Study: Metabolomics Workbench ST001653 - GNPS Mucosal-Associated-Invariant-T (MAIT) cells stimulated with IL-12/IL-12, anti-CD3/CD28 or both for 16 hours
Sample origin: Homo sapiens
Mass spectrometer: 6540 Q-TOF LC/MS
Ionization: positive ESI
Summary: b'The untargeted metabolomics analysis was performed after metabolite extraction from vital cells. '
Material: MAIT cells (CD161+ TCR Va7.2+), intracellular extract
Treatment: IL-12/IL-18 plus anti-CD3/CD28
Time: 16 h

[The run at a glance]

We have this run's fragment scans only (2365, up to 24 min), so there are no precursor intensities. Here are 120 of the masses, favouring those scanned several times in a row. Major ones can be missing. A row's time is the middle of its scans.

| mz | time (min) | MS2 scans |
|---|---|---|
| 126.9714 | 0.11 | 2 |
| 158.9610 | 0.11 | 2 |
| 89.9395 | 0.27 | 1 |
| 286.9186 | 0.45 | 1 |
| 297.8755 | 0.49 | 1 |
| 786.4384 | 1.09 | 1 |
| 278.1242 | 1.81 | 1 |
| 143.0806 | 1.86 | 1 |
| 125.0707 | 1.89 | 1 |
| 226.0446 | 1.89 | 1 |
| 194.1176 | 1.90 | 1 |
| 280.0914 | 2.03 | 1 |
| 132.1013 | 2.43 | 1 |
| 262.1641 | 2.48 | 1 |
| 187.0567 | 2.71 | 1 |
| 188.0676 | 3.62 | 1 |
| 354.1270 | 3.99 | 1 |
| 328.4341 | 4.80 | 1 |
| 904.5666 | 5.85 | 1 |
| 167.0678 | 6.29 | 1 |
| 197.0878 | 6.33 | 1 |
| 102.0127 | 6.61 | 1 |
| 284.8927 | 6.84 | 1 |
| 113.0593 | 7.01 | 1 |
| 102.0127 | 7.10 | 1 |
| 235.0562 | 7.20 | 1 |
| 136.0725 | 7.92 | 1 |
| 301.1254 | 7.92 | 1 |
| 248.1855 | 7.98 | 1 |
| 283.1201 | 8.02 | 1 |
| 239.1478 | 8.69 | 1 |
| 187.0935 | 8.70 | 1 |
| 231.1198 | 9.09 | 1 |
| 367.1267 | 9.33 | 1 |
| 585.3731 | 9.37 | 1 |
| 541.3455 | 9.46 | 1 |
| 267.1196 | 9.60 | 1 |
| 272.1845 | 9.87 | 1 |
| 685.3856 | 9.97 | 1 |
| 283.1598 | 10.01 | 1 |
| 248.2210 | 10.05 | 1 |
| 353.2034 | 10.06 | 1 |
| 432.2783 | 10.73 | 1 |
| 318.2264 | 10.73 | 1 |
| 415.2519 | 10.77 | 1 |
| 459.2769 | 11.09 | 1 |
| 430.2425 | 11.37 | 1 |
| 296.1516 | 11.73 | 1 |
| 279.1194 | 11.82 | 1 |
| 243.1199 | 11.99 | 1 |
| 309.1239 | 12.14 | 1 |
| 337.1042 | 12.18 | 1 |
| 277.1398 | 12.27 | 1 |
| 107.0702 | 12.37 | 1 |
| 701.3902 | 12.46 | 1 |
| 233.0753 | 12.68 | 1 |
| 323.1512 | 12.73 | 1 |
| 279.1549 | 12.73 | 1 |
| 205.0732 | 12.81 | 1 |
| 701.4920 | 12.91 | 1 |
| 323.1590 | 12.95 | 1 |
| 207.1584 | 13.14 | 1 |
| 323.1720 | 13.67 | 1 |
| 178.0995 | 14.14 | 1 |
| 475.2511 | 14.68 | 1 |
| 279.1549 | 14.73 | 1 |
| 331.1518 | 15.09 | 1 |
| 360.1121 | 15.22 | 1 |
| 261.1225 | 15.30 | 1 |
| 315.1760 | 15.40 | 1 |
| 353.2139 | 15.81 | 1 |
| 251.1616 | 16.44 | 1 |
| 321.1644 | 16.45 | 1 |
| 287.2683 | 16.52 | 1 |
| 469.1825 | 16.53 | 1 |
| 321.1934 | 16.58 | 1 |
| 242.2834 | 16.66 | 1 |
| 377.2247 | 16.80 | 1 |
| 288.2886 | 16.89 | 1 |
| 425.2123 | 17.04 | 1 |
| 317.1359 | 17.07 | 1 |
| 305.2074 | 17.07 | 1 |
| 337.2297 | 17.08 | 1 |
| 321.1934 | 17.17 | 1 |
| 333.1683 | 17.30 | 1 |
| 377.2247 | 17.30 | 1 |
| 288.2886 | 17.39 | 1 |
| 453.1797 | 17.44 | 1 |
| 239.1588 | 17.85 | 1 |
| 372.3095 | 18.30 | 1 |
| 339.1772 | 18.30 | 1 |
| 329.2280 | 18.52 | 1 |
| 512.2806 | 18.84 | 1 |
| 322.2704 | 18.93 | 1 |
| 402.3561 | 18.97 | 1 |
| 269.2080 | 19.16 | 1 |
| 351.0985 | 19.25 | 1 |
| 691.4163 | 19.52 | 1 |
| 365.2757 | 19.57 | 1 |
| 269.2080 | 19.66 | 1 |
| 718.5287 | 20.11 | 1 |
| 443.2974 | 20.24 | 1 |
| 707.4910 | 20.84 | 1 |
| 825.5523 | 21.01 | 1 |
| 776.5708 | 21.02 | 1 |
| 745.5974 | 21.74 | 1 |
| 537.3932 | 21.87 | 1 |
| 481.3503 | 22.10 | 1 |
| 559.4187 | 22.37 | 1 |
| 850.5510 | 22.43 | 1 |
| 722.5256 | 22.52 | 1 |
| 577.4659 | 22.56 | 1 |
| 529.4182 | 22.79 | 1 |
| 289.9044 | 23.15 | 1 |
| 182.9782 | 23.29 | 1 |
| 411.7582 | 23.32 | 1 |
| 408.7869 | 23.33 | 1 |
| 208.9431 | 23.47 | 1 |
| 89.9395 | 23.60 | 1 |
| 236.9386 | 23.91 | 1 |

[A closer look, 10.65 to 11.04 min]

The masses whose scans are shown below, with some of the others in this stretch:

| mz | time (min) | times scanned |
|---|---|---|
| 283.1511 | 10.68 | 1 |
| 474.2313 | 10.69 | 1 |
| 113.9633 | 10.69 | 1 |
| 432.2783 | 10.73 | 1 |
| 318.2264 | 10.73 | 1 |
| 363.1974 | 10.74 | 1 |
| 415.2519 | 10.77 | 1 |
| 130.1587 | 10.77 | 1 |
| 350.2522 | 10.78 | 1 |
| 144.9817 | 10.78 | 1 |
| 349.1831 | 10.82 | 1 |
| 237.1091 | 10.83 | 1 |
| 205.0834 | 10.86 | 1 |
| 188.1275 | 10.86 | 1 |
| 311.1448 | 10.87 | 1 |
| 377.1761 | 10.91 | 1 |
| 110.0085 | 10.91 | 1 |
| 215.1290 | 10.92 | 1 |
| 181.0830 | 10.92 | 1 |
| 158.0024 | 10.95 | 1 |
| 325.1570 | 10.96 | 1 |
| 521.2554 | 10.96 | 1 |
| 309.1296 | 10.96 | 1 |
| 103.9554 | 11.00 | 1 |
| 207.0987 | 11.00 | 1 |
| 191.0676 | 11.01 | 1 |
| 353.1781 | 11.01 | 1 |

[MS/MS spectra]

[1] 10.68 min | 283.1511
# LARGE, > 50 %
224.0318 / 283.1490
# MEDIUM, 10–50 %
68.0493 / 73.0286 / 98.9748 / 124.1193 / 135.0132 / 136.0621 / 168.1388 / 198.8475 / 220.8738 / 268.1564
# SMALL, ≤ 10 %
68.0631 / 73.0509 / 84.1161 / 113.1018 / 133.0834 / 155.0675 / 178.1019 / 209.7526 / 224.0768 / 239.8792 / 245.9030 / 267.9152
No confident formula. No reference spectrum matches.

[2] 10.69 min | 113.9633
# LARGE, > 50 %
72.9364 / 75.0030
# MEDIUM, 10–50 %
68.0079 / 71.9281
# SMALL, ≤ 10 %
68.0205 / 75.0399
Likely inorganic or metal-containing ion. This scan alone may not settle the call. Estimated probability 0.65.

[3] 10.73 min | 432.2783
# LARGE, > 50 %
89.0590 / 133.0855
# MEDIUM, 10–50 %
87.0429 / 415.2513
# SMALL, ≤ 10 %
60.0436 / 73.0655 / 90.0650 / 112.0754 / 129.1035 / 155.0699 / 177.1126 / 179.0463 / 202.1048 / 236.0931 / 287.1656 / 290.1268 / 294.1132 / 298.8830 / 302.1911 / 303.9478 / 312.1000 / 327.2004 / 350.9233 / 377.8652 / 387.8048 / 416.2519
[M+NH4]+ of C18H38O10, probably Nonaethylene glycol, OCCOCCOCCOCCOCCOCCOCCOCCOCCO. Estimated probability 0.83. Likely class: Organooxygen compounds.
Peaks:
- 415.2513 C18H39O10+
- 327.2004 C14H31O8+ (piece *OCCOCCOCCOCCOCCOCCOCCO)
- 177.1126 C8H17O4+ (piece *CCOCCOCCOCCO)
- 155.0699 C8H11O3+
- 133.0855 C6H13O3+ (piece *CCOCCOCCO)
- 89.0590 C4H9O2+ (piece *CCOCCO)
- 73.0655 C4H9O+
Ranked candidates for C18H38O10 [M+NH4]+:
- 0.83 Nonaethylene glycol, OCCOCCOCCOCCOCCOCCOCCOCCOCCO
- 0.17 not listed

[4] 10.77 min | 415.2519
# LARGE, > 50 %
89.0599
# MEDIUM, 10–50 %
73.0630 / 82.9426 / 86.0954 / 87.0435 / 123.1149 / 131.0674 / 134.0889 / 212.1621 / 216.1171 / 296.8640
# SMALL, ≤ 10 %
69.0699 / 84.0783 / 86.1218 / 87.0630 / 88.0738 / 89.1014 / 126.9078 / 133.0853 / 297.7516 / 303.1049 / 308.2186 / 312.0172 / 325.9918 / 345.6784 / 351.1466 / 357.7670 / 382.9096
Appears at about the same time as scan 3, and the two masses fit one molecule, C18H38O10, as [M+NH4]+ there and [M+H]+ here. Without that clue: No confident formula. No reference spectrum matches.

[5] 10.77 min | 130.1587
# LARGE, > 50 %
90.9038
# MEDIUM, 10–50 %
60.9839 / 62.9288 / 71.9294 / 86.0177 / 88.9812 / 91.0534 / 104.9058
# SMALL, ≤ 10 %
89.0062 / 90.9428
Tentative composition C8H20N+. This scan alone may not settle the call. Some main peaks are unassigned, so the spectrum may be mixed.

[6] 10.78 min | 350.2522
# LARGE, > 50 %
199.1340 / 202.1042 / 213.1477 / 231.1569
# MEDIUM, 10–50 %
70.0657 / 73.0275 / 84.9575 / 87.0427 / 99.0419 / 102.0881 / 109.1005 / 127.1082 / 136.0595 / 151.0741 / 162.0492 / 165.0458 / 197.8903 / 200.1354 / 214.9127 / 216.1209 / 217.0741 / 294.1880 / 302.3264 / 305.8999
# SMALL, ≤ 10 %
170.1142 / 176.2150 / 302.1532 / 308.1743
No confident formula. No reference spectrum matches.

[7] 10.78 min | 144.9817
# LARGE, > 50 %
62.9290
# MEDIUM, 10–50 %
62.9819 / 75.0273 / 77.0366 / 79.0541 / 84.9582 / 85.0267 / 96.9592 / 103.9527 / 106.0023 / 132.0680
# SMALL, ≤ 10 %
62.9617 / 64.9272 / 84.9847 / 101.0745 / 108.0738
Likely inorganic or metal-containing ion. This scan alone may not settle the call. Estimated probability 0.76.

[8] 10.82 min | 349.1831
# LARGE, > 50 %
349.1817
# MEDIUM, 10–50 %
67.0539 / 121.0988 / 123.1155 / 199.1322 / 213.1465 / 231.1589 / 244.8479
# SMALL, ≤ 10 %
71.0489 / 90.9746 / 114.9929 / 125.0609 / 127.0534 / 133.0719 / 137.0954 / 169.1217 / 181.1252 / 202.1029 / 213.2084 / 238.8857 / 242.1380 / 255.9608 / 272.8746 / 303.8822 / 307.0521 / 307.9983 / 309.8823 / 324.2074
Formula candidates: C14H30NaO8+, score 0.22. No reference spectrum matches.

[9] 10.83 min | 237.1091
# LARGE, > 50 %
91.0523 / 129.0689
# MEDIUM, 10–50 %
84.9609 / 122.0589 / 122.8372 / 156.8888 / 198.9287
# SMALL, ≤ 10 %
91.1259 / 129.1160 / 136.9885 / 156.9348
Losses from the precursor: C6H10O4 to 91.0523. No confident formula. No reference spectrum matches.

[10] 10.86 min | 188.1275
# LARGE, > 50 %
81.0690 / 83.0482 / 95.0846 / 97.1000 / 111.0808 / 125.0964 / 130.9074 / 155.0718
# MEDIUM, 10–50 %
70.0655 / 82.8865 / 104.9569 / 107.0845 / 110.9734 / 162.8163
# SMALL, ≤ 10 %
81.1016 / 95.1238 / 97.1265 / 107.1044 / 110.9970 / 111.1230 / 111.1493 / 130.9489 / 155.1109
Ion formula C9H18NO3+; adduct and structure open. Estimated probability 0.93.
Peaks:
- 125.0964 C8H13O+
- 111.0808 C7H11O+
- 107.0845 C8H11+
- 95.0846 C7H11+
- 83.0482 C5H7O+
- 81.0690 C6H9+
- 70.0655 C4H8N+

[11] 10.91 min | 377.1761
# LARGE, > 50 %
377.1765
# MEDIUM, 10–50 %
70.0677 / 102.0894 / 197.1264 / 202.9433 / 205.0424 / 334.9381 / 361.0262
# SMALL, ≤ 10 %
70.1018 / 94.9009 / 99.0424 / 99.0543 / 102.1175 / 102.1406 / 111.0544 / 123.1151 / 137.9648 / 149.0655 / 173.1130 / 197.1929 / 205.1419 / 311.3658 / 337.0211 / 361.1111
Tentative composition C19H30NaO4S+. This ion alone may not settle the call.

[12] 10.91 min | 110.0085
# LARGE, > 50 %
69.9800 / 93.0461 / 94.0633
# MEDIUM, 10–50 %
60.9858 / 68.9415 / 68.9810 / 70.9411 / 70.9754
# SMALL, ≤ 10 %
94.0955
Likely inorganic or metal-containing ion. Estimated probability 0.65.

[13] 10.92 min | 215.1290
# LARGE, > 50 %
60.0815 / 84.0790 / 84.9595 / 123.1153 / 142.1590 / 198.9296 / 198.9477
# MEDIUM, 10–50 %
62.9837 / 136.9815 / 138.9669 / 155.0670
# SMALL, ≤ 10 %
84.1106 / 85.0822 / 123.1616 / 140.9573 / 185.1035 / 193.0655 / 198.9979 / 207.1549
No confident formula. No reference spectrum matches.

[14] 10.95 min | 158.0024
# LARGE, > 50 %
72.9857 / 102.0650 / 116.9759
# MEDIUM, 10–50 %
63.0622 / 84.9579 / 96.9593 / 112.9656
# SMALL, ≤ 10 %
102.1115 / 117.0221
Likely inorganic or metal-containing ion. Estimated probability 0.65.

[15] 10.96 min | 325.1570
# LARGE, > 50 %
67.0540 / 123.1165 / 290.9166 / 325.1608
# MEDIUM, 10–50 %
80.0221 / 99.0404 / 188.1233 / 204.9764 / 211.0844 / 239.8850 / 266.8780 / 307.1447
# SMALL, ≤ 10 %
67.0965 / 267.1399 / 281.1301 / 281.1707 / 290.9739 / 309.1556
No confident formula. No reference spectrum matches.

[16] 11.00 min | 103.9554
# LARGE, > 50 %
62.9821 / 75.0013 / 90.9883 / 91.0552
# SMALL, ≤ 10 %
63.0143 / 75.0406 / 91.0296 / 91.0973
Likely inorganic or metal-containing ion. This scan alone may not settle the call. Estimated probability 0.76.

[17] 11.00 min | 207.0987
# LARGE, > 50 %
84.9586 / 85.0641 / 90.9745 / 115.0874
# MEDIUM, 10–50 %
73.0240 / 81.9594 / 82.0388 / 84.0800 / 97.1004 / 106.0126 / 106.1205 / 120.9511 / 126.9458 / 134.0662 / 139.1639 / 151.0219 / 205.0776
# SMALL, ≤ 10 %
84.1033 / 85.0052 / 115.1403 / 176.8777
No confident formula. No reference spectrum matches.

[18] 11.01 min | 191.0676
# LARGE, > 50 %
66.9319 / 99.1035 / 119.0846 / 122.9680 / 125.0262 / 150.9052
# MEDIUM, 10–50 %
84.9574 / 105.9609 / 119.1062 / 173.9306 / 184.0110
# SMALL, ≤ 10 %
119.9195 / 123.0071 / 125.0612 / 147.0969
No confident formula. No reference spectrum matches.

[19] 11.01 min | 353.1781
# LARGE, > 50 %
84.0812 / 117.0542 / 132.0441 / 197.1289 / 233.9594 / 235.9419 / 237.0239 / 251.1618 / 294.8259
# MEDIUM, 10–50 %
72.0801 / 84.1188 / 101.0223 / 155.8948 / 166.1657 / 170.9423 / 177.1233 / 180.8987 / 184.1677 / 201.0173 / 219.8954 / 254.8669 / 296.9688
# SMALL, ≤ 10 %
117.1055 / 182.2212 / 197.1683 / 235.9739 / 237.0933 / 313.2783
No confident formula. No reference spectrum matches.

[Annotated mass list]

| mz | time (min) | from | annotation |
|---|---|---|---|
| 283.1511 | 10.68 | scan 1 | not assigned |
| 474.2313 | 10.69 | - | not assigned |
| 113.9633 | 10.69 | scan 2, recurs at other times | probably an inorganic or metal-containing ion (perhaps background, or a peak's tail) |
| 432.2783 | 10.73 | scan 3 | likely Nonaethylene glycol, C18H38O10 [M+NH4]+, usually a lab contaminant |
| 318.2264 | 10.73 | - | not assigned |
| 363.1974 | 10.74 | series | probably an ethoxylated polymer, one of a series with steps of C2H4O |
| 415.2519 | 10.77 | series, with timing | probably [M+H]+ of the molecule that gives 432.2783 (likely Nonaethylene glycol), usually a lab contaminant |
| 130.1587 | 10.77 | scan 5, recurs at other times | tentatively C8H20N+ (the spectrum may be mixed) (perhaps background, or a peak's tail) |
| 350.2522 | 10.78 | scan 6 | not assigned |
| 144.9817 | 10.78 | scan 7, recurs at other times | probably an inorganic or metal-containing ion (perhaps background, or a peak's tail) |
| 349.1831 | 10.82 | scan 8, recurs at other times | not assigned (perhaps background, or a peak's tail) |
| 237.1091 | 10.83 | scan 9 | not assigned |
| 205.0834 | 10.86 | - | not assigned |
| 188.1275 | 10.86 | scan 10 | C9H18NO3+ |
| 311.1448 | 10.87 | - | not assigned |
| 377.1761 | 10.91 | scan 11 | tentatively C19H30NaO4S+ |
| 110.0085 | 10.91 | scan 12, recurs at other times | probably an inorganic or metal-containing ion (perhaps background, or a peak's tail) |
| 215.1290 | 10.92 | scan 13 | not assigned |
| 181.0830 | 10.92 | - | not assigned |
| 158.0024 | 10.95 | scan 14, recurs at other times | probably an inorganic or metal-containing ion (perhaps background, or a peak's tail) |
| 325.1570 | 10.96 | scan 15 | not assigned |
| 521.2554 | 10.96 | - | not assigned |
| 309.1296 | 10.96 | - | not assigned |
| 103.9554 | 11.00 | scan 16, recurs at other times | probably an inorganic or metal-containing ion (perhaps background, or a peak's tail) |
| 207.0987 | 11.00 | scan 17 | not assigned |
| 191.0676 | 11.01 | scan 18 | not assigned |
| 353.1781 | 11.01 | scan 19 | not assigned |

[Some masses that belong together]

- At 10.73 min, 2 masses probably come from one molecule, likely Nonaethylene glycol (C18H38O10), usually a lab contaminant: 432.2783 [M+NH4]+ and 415.2519 [M+H]+.